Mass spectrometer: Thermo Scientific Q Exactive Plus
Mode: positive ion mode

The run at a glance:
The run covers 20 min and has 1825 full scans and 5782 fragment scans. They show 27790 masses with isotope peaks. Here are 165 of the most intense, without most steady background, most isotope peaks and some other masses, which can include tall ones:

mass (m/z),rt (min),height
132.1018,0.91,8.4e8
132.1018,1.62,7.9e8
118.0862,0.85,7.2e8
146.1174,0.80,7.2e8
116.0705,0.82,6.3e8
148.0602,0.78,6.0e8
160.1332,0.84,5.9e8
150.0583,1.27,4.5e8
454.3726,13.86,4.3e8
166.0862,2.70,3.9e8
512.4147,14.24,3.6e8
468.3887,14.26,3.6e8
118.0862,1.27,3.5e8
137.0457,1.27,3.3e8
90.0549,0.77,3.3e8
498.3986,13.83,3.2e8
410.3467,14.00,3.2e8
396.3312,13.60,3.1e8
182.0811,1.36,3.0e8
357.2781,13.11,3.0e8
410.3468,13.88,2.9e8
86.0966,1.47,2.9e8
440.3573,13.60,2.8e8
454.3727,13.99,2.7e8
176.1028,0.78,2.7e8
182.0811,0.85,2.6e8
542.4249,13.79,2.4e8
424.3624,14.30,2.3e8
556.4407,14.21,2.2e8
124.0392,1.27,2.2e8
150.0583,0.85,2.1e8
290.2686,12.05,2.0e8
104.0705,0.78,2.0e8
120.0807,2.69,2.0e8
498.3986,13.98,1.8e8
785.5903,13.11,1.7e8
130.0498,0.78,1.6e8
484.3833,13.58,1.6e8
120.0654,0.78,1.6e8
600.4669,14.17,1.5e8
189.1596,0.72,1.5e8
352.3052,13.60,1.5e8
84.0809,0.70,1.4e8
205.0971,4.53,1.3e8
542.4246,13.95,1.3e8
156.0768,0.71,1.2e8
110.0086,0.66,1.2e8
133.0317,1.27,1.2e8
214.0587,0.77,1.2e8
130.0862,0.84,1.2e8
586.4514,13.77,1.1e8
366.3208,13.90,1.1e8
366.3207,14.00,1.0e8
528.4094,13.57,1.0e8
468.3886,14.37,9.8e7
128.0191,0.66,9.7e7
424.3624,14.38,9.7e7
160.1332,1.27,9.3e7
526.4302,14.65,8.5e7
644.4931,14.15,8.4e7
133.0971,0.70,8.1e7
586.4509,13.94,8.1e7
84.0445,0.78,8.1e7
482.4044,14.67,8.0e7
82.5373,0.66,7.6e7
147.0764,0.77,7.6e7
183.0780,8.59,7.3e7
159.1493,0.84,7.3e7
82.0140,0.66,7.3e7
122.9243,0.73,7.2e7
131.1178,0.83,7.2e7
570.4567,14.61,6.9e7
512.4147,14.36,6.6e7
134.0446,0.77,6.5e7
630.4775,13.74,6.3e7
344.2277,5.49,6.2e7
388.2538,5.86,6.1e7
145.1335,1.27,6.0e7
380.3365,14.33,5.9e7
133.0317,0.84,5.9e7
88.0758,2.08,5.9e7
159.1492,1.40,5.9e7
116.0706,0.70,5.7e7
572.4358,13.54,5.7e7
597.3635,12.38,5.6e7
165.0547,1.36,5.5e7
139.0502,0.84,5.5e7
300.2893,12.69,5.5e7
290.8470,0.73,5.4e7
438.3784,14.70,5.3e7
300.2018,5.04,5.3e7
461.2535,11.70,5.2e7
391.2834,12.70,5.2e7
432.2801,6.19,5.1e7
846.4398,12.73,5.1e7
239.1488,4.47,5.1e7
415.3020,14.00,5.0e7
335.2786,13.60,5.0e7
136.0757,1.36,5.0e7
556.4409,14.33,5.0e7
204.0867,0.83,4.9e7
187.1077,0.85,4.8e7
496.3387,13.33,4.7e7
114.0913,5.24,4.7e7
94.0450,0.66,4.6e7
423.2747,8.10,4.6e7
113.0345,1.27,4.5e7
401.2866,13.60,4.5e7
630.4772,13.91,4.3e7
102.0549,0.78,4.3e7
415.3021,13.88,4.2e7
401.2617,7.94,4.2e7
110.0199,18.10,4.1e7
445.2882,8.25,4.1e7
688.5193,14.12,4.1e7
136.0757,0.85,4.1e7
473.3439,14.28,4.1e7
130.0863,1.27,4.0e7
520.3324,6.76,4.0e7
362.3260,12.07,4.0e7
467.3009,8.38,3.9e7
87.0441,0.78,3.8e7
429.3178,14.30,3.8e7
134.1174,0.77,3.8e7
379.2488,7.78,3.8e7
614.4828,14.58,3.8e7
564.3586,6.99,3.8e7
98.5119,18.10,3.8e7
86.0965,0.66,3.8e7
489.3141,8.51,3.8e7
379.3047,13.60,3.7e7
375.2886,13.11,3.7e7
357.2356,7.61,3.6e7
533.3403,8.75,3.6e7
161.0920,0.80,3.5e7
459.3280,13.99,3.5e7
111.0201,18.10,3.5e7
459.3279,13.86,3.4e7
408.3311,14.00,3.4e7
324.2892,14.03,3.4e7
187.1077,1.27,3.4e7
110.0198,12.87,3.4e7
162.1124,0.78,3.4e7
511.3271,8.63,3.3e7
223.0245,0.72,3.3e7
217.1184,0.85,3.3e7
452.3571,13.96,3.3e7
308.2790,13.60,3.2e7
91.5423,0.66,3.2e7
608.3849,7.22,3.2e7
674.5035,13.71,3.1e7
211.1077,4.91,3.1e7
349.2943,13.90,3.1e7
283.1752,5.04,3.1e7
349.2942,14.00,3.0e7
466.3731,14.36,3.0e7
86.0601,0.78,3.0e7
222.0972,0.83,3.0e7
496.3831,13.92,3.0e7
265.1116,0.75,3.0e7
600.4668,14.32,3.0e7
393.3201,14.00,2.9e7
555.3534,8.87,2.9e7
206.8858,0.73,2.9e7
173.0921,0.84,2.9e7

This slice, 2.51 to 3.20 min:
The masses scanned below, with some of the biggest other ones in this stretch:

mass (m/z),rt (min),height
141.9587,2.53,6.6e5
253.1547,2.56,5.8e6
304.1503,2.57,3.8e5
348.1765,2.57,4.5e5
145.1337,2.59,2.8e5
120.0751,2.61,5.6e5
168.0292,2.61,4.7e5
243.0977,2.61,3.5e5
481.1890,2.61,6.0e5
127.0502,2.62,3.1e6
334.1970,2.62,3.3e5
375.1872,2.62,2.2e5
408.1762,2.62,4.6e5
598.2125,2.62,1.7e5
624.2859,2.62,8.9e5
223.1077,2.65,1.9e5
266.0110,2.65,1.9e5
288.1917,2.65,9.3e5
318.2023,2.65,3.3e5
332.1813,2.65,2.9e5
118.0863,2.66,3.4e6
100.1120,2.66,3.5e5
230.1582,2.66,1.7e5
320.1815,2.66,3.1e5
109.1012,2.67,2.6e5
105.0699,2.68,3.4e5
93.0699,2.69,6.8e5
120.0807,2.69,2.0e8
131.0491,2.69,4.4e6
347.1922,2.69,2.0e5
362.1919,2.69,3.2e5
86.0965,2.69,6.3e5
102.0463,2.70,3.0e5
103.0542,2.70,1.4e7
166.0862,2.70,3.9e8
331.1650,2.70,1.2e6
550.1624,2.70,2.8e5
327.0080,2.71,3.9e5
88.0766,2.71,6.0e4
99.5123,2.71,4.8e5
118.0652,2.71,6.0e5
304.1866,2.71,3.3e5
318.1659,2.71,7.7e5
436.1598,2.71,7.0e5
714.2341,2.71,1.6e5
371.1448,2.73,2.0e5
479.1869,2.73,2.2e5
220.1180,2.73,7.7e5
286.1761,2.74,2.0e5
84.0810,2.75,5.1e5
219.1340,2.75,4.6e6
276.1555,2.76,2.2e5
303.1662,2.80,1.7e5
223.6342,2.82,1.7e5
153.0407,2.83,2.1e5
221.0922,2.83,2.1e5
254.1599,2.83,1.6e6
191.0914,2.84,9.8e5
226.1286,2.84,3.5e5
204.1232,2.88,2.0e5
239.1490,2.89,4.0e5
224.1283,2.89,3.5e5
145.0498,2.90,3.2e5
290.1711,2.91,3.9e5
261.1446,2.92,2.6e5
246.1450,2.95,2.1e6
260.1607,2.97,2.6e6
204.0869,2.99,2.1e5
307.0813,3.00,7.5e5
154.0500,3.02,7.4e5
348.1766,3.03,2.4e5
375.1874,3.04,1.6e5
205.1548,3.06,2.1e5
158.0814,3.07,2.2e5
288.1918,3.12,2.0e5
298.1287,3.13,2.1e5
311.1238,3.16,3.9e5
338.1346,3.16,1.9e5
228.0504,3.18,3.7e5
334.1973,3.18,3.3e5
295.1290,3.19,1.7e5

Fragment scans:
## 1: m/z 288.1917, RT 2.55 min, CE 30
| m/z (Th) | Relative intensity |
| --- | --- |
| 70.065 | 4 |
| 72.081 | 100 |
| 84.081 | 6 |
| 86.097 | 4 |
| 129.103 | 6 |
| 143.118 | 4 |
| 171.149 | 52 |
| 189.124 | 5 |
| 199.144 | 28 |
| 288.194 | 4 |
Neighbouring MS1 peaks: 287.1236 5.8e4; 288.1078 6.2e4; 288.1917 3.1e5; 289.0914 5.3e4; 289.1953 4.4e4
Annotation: Fragment formulas: 199.144 C10H19N2O2+, 171.149 C9H19N2O+, 72.081 C4H10N+. Ion C13H26N3O4+, likely [M+H]+ of C13H25N3O4; structure open. Likely class: Polypeptides.
Chance of each structure for C13H25N3O4 [M+H]+: Val-Val-Ala, CC(NC(=O)C(NC(=O)C(N)C(C)C)C(C)C)C(=O)O (0.27); Val-Ala-Val, CC(NC(=O)C(N)C(C)C)C(=O)NC(C(=O)O)C(C)C (0.07); other (0.66)

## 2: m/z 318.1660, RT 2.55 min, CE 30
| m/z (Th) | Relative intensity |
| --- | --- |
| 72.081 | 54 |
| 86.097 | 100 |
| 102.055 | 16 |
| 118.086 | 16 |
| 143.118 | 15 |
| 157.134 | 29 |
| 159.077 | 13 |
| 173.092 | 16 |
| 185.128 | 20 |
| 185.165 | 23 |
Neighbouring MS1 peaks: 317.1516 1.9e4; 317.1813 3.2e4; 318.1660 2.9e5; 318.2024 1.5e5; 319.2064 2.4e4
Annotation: Ion C13H24N3O6+, likely [M+H]+ of C13H23N3O6; structure open.
Chance of each structure for C13H23N3O6 [M+H]+: Ala-Val-Glu, CC(N)C(=O)NC(C(=O)NC(CCC(=O)O)C(=O)O)C(C)C (0.09); Val-Ala-Glu, CC(NC(=O)C(N)C(C)C)C(=O)NC(CCC(=O)O)C(=O)O (0.07); Gly-Ile-Glu, CCC(C)C(NC(=O)CN)C(=O)NC(CCC(=O)O)C(=O)O (0.03); other (0.81)

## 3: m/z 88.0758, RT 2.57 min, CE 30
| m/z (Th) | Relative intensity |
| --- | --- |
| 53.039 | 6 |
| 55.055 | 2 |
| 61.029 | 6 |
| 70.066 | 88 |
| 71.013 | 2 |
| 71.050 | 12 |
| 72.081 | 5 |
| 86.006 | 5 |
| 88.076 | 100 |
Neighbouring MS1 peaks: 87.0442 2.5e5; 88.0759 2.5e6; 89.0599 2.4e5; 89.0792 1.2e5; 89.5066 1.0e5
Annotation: Ion C4H10NO+, likely [M+H]+ of C4H9NO; structure open.
Chance of each structure for C4H9NO [M+H]+: 3-iminobutan-2-ol, CC(=N)C(C)O (0.13); 4-iminobutan-2-ol, CC(O)CC=N (0.08); 4-iminobutan-1-ol, N=CCCCO (0.05); other (0.74)

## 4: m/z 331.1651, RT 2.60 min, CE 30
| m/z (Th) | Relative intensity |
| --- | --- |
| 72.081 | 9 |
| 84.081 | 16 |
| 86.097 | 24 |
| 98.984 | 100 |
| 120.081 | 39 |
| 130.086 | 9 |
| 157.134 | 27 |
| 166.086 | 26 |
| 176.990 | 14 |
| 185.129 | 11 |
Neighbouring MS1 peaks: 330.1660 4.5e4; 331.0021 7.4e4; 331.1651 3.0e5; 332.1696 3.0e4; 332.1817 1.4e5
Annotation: Peaks explained: 157.134 C8H17N2O+, 120.081 C8H10N+. The ion is C18H23N2O4+.

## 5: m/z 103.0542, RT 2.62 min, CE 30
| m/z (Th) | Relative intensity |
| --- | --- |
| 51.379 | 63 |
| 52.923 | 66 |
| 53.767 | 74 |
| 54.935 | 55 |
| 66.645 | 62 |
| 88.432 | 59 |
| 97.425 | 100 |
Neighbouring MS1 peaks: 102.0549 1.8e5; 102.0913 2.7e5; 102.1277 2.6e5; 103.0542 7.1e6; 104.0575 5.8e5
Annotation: Ion formula probably C8H7+. May be an in-source fragment. Some main peaks are unassigned, so the spectrum may be mixed.

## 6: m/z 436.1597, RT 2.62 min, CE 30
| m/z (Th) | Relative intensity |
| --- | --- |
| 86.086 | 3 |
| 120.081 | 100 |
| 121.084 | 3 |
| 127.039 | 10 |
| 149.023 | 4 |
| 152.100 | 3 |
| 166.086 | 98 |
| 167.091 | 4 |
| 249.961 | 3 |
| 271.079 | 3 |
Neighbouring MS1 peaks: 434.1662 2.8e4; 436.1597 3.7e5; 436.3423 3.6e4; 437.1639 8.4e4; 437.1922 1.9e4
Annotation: Assigned product ions: 166.086 C9H12NO2+, 127.039 C6H7O3+, 120.081 C8H10N+. Ion formula probably C21H26NO9+.

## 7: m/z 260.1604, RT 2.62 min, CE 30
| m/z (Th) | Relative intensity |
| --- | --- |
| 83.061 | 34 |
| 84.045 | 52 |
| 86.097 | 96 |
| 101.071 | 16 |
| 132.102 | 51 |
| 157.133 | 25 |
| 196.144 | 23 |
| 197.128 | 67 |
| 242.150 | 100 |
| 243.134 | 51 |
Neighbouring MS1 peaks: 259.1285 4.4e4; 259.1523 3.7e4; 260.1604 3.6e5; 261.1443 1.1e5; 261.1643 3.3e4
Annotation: Ion C11H22N3O4+, likely [M+H]+ of C11H21N3O4; structure open.
Chance of each structure for C11H21N3O4 [M+H]+: Gln-Ile, CCC(C)C(NC(=O)C(N)CCC(N)=O)C(=O)O (0.10); Gln-Leu, CC(C)CC(NC(=O)C(N)CCC(N)=O)C(=O)O (0.06); other (0.84)

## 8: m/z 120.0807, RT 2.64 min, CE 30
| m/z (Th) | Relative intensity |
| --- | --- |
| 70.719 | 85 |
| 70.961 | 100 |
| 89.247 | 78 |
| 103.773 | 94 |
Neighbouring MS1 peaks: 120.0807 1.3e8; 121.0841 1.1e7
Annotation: Ion formula probably C8H10N+. May be an in-source fragment. Some main peaks are unassigned, so the spectrum may be mixed.

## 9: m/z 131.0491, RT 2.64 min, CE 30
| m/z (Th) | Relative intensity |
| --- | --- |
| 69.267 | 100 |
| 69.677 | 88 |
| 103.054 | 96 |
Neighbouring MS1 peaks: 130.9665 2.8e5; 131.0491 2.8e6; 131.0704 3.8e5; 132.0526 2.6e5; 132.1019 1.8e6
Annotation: Losses from the precursor: CO to 103.054. Ion formula probably C9H7O+. A better scan would help confirm this. Some main peaks are unassigned, so the spectrum may be mixed.

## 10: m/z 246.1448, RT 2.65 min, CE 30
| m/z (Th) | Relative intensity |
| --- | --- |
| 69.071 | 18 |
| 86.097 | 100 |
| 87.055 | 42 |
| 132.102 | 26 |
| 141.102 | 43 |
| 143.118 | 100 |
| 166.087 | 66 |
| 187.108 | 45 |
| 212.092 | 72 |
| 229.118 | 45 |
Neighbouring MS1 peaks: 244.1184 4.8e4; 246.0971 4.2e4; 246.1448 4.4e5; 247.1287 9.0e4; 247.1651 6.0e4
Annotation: Ion C10H20N3O4+, likely [M+H]+ of C10H19N3O4; structure open.

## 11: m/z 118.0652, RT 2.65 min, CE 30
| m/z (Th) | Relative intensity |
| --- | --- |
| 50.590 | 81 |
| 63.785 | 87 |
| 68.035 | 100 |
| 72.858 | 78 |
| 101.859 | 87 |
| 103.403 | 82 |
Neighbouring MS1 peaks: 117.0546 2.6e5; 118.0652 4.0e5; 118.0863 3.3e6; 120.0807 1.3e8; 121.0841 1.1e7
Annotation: Ion formula probably C8H8N+. May be an in-source fragment. Some main peaks are unassigned, so the spectrum may be mixed. The spectrum may be mixed.

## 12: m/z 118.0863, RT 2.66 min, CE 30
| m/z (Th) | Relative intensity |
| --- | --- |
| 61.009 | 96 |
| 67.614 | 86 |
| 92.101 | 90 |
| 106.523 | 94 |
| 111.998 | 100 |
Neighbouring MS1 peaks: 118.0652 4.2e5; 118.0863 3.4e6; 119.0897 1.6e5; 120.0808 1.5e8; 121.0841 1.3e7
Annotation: The ion is C5H12NO2+. Some main peaks are unassigned, so the spectrum may be mixed.

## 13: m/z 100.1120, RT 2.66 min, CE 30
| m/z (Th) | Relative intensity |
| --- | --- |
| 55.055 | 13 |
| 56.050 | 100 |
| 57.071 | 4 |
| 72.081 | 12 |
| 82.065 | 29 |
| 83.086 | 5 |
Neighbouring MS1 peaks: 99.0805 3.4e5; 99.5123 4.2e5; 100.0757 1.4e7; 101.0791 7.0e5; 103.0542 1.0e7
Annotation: Ion C6H14N+, likely [M+H]+ of C6H13N; structure open.
Chance of each structure for C6H13N [M+H]+: Cyclohexylamine, NC1CCCCC1 (0.21); 4-Methylpiperidine, CC1CCNCC1 (0.08); Hexamethyleneimine, C1CCCNCC1 (0.03); other (0.68)

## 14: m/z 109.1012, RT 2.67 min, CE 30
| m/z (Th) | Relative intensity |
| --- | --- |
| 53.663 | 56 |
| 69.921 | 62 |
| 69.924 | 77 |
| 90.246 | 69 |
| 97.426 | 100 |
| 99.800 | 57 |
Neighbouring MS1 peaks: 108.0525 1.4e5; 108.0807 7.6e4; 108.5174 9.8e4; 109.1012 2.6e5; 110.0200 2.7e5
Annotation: Ion formula probably C8H13+. May be an in-source fragment. Some main peaks are unassigned, so the spectrum may be mixed.

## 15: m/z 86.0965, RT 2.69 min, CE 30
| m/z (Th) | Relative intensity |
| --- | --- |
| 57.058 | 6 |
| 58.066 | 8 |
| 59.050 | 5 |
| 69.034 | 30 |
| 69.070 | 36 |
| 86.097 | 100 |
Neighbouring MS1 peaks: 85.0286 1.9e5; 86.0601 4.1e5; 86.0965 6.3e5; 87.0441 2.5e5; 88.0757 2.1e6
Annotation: The ion is C5H12N+. May be an in-source fragment.

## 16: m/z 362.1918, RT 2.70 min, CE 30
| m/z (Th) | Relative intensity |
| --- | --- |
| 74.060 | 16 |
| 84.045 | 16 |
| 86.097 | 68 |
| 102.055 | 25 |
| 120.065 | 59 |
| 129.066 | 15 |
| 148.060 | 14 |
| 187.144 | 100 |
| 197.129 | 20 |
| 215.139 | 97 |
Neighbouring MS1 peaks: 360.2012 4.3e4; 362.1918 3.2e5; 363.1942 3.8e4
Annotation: Assigned product ions: 215.139 C10H19N2O3+, 187.144 C9H19N2O2+, 86.097 C5H12N+. Ion C15H28N3O7+, likely [M+H]+ of C15H27N3O7; structure open.
Chance of each structure for C15H27N3O7 [M+H]+: Leu-Thr-Glu, CC(C)CC(N)C(=O)NC(C(=O)NC(CCC(=O)O)C(=O)O)C(C)O (0.12); Ile-Thr-Glu, CCC(C)C(N)C(=O)NC(C(=O)NC(CCC(=O)O)C(=O)O)C(C)O (0.09); other (0.79)

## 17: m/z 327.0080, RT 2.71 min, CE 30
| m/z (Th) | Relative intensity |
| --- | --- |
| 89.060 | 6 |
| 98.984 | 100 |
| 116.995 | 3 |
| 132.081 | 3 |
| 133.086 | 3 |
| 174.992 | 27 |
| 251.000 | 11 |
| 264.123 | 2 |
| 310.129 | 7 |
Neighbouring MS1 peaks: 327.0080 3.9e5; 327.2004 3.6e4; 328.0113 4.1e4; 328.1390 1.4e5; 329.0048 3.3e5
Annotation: Ion formula probably C9H19Cl3O4P+.
Chance of each structure for C9H18Cl3O4P [M+H]+: Tris(2-chloropropyl) phosphate, CC(Cl)COP(=O)(OCC(C)Cl)OCC(C)Cl (0.19); Tris(1-chloro-2-propyl)phosphate, CC(CCl)OP(=O)(OC(C)CCl)OC(C)CCl (0.17); bis(1-chloropropan-2-yl) 2-chloropropyl phosphate, CC(Cl)COP(=O)(OC(C)CCl)OC(C)CCl (0.06); 1-chloropropan-2-yl bis(2-chloropropyl) phosphate, CC(Cl)COP(=O)(OCC(C)Cl)OC(C)CCl (0.04); Tris(3-chloropropyl) phosphate, O=P(OCCCCl)(OCCCCl)OCCCCl (0.04); other (0.50)

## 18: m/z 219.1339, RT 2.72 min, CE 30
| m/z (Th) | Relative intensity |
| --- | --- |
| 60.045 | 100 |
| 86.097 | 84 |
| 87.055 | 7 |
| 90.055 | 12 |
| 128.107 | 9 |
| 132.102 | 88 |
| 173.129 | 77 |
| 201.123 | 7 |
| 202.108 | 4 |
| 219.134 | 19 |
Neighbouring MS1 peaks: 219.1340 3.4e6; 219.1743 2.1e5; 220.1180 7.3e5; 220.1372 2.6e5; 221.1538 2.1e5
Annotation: Losses: C3H5NO2 (a serine residue) to 132.102. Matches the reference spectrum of Serylleucine. Formula C9H18N2O4, ion [M+H]+, structure CC(C)CC(NC(=O)C(N)CO)C(=O)O. Stereochemistry is not determined.

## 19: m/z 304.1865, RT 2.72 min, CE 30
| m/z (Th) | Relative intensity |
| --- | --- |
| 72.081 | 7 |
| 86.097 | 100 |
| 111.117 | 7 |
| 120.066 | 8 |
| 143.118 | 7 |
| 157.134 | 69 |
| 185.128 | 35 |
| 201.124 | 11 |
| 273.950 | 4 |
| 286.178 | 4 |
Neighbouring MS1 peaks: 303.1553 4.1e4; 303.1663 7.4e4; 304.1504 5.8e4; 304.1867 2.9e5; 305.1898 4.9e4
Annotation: Fragment formulas: 185.128 C9H17N2O2+, 157.134 C8H17N2O+, 86.097 C5H12N+. Ion C13H26N3O5+, likely [M+H]+ of C13H25N3O5; structure open.

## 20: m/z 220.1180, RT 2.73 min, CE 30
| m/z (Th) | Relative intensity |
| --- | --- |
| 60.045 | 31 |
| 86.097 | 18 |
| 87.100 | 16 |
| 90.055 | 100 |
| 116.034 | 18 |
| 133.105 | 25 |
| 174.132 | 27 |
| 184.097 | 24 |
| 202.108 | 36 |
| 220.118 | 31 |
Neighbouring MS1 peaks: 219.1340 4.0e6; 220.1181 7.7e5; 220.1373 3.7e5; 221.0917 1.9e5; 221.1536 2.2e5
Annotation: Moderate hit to pantothenic acid, CC(C)(CO)C(O)C(=O)NCCC(=O)O; C9H17NO5 as [M+H]+. The formula is firmer than the structure.

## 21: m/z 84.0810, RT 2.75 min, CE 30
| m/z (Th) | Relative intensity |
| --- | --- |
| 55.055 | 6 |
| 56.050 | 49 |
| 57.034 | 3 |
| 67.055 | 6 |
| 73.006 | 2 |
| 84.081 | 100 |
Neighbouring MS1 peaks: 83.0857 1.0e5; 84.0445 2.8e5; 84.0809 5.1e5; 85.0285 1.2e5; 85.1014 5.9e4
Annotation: The ion is C5H10N+.
Chance of each structure: Prolinol, OCC1CCCN1 as [M+H-H2O]+ (0.21); piperidin-3-ol, OC1CCCNC1 as [M+H-H2O]+ (0.10); Tetrahydropyridine, C1=CNCCC1 as [M+H]+ (0.05); other (0.64)

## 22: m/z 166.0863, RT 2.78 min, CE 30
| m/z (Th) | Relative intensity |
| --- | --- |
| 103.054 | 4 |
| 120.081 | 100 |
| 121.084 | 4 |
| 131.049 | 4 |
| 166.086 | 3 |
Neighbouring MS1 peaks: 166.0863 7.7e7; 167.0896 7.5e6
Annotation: Putatively Phenylalanine (C9H11NO2, [M+H]+): NC(Cc1ccccc1)C(=O)O

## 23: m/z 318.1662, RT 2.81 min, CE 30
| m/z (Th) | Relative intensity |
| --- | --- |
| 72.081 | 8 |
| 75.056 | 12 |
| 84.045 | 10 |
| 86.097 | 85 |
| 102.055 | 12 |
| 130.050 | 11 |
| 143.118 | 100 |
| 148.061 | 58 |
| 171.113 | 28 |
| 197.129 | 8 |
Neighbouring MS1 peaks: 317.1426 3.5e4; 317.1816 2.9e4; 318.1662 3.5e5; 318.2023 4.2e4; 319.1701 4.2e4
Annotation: Fragment formulas: 143.118 C7H15N2O+, 86.097 C5H12N+. Ion C13H24N3O6+, likely [M+H]+ of C13H23N3O6; structure open.

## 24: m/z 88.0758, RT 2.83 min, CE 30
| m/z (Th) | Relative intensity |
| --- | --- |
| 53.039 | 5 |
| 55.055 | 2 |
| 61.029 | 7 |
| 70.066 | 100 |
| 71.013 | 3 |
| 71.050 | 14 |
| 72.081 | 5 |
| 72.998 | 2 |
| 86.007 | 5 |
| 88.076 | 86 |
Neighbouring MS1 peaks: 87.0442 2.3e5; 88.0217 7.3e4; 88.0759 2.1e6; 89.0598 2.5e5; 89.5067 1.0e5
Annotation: Ion C4H10NO+, likely [M+H]+ of C4H9NO; structure open.
Chance of each structure for C4H9NO [M+H]+: 3-iminobutan-2-ol, CC(=N)C(C)O (0.13); 4-iminobutan-2-ol, CC(O)CC=N (0.08); 4-iminobutan-1-ol, N=CCCCO (0.05); other (0.74)

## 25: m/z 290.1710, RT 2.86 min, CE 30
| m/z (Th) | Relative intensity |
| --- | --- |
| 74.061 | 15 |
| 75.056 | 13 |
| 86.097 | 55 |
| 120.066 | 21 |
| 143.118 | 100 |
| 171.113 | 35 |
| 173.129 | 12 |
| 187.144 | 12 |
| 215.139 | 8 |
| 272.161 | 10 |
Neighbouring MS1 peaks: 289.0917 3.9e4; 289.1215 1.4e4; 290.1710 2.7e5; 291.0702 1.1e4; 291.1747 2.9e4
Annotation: Ion C12H24N3O5+, likely [M+H]+ of C12H23N3O5; structure open.
Chance of each structure for C12H23N3O5 [M+H]+: Gly-Ile-Thr, CCC(C)C(NC(=O)CN)C(=O)NC(C(=O)O)C(C)O (0.23); Gly-Leu-Thr, CC(C)CC(NC(=O)CN)C(=O)NC(C(=O)O)C(C)O (0.05); other (0.72)

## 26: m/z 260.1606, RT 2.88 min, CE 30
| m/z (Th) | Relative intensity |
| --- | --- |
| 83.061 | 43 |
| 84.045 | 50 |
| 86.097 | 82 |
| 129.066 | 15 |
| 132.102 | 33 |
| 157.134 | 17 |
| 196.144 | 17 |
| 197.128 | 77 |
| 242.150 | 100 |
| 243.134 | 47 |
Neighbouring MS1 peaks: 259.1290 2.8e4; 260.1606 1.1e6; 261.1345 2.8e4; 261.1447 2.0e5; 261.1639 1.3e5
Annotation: Fragments: 242.150 C11H20N3O3+, 197.128 C10H17N2O2+, 86.097 C5H12N+, 84.045 C4H6NO+. Ion C11H22N3O4+, likely [M+H]+ of C11H21N3O4; structure open.
Chance of each structure for C11H21N3O4 [M+H]+: Gln-Ile, CCC(C)C(NC(=O)C(N)CCC(N)=O)C(=O)O (0.10); Gln-Leu, CC(C)CC(NC(=O)C(N)CCC(N)=O)C(=O)O (0.06); other (0.84)

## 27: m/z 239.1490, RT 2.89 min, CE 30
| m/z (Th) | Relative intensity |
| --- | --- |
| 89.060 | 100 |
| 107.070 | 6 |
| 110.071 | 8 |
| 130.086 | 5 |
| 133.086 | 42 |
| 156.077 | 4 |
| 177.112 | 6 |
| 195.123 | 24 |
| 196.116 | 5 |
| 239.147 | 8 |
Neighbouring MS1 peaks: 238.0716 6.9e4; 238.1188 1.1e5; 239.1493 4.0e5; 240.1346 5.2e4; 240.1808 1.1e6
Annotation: Assigned ions: 195.123 C8H19O5+, 177.112 C8H17O4+, 107.070 C4H11O3+, 89.060 C4H9O2+. The ion is C10H23O6+.
Chance of each structure for C10H22O6 [M+H]+: pentaethylene glycol, OCCOCCOCCOCCOCCO (0.44); other (0.56)

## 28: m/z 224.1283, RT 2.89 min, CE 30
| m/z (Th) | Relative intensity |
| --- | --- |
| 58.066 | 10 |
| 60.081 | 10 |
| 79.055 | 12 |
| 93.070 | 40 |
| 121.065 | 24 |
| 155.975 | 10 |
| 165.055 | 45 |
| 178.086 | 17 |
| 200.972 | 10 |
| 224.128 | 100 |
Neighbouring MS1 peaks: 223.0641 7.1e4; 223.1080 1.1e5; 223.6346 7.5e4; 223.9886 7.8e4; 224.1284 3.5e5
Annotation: Assigned product ions: 178.086 C10H12NO2+, 165.055 C9H9O3+, 121.065 C8H9O+, 93.070 C7H9+, 79.055 C6H7+, 58.066 C3H8N+. The ion is C12H18NO3+.

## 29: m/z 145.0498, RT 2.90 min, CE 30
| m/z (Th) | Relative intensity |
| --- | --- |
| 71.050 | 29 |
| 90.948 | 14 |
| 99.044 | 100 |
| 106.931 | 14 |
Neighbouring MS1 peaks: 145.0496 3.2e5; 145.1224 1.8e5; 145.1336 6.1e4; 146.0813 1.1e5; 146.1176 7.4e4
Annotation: The ion is C6H9O4+.

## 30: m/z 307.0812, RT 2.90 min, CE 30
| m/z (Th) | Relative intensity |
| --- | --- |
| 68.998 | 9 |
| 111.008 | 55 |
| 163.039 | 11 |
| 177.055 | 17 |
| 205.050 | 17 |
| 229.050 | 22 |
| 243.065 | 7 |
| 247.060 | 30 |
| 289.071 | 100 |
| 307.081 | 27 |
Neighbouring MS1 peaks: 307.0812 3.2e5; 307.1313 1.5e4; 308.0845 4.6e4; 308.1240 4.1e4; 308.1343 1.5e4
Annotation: Fragments: 289.071 C15H13O6+, 111.008 C5H3O3+. Ion C15H15O7+, likely [M+H]+ of C15H14O7; structure open.

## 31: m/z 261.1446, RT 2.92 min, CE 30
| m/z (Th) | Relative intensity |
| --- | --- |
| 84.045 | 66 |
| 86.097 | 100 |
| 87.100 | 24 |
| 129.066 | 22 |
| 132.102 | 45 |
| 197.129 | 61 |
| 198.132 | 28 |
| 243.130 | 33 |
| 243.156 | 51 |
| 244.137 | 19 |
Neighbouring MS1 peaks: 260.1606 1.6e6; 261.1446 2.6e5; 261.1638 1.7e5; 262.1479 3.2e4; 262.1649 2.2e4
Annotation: Ion C11H21N2O5+, likely [M+H]+ of C11H20N2O5; structure open.
Chance of each structure for C11H20N2O5 [M+H]+: glutamylisoleucine, CCC(C)C(NC(=O)C(N)CCC(=O)O)C(=O)O (0.43); Glu-Leu, CC(C)CC(NC(=O)C(N)CCC(=O)O)C(=O)O (0.03); gamma-Glu-Ile, CCC(C)C(NC(=O)CCC(N)C(=O)O)C(=O)O (0.03); other (0.51)

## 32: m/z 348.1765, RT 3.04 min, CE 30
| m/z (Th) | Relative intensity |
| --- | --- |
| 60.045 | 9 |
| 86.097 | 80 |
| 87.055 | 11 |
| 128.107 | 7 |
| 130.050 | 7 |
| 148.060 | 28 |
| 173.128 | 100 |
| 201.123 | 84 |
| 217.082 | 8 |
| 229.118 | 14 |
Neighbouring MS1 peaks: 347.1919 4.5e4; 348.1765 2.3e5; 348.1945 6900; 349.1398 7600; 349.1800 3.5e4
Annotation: Ion C14H26N3O7+, likely [M+H]+ of C14H25N3O7; structure open.
Chance of each structure for C14H25N3O7 [M+H]+: Leu-Ser-Glu, CC(C)CC(N)C(=O)NC(CO)C(=O)NC(CCC(=O)O)C(=O)O (0.17); other (0.83)

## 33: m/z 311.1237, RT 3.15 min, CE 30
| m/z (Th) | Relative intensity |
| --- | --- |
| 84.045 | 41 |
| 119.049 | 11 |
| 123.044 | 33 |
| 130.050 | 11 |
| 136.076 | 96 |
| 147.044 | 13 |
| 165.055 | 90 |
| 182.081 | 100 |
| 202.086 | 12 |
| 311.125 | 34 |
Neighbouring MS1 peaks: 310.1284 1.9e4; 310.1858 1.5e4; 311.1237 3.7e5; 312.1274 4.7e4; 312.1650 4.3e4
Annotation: [M+H]+ of Glutamyltyrosine (C14H18N2O6); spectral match. NC(CCC(O)=NC(Cc1ccc(O)cc1)C(=O)O)C(=O)O Isomers are not excluded.

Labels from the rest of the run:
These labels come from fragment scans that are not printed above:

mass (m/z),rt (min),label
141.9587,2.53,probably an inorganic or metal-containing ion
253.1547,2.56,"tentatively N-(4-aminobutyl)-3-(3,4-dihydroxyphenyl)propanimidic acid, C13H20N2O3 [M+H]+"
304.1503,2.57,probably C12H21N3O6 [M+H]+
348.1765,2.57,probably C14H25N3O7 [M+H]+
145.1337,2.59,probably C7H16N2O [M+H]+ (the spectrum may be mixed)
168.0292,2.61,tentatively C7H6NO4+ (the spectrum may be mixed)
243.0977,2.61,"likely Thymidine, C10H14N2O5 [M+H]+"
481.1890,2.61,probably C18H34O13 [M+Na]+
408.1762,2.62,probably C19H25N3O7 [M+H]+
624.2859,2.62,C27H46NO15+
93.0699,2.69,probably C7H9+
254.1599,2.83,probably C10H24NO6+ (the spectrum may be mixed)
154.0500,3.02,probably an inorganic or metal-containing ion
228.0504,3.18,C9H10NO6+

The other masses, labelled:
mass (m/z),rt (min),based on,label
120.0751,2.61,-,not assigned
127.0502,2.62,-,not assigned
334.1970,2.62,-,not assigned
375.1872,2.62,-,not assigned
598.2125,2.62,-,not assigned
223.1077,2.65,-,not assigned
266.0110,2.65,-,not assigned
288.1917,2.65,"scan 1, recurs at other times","probably C13H25N3O4 [M+H]+ (perhaps background, or a peak's tail)"
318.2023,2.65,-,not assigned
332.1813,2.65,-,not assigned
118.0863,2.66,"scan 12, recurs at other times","probably C5H12NO2+ (the spectrum may be mixed) (perhaps background, or a peak's tail)"
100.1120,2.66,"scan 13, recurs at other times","probably C6H13N [M+H]+ (perhaps background, or a peak's tail)"
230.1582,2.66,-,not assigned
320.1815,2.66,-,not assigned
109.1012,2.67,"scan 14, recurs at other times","tentatively C8H13+ (the spectrum may be mixed) (perhaps background, or a peak's tail)"
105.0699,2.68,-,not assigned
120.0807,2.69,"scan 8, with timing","C8H10N+, probably an in-source fragment of the molecule that gives 166.0862 (putatively Phenylalanine)"
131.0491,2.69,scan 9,tentatively C9H7O+ (the spectrum may be mixed)
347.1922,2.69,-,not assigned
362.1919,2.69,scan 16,probably C15H27N3O7 [M+H]+
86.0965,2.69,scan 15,C5H12N+
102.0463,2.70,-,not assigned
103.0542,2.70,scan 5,tentatively C8H7+ (the spectrum may be mixed)
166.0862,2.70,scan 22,"putatively Phenylalanine, C9H11NO2 [M+H]+"
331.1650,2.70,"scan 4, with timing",probably [2M+H]+ of the molecule that gives 166.0862 (putatively Phenylalanine)
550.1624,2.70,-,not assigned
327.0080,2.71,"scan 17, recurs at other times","tentatively C9H19Cl3O4P+ (perhaps background, or a peak's tail)"
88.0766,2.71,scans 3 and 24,probably C4H9NO [M+H]+
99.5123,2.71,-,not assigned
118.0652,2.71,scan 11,tentatively C8H8N+ (the spectrum may be mixed)
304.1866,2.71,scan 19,probably C13H25N3O5 [M+H]+
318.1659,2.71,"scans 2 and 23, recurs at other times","probably C13H23N3O6 [M+H]+ (perhaps background, or a peak's tail)"
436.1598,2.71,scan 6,tentatively C21H26NO9+
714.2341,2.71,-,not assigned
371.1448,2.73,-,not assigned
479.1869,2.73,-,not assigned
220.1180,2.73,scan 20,"tentatively pantothenic acid or an isomer, C9H17NO5 [M+H]+"
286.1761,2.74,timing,probably [M+H-H2O]+ of the molecule that gives 304.1866 (C13H25N3O5)
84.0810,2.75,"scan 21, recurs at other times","C5H10N+ (perhaps background, or a peak's tail)"
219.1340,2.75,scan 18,"putatively Serylleucine or an isomer, C9H18N2O4 [M+H]+"
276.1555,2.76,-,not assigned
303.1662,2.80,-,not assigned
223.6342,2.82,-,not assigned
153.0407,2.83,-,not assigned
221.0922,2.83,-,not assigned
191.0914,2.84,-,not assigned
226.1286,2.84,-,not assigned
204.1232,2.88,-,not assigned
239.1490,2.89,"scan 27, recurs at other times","C10H23O6+ (perhaps background, or a peak's tail)"
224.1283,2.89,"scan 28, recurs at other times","C12H18NO3+ (perhaps background, or a peak's tail)"
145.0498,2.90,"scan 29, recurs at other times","C6H9O4+ (perhaps background, or a peak's tail)"
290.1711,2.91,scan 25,probably C12H23N3O5 [M+H]+
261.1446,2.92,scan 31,probably C11H20N2O5 [M+H]+
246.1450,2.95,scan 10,probably C10H19N3O4 [M+H]+
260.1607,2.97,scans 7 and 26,probably C11H21N3O4 [M+H]+
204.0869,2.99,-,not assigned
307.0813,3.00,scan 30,probably C15H14O7 [M+H]+
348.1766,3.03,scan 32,probably C14H25N3O7 [M+H]+
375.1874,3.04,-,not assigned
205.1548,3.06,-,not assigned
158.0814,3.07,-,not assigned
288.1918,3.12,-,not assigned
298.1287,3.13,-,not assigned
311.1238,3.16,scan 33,"putatively Glutamyltyrosine, C14H18N2O6 [M+H]+"
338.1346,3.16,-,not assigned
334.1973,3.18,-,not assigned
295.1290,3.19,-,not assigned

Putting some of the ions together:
- At 2.70 min, 3 masses probably come from one molecule, putatively Phenylalanine (C9H11NO2): 166.0862 [M+H]+, 331.1650 [2M+H]+ and 120.0807 fragment.
- At 2.71 min, 2 masses probably come from one molecule, C13H25N3O5: 304.1866 [M+H]+ and 286.1761 [M+H-H2O]+.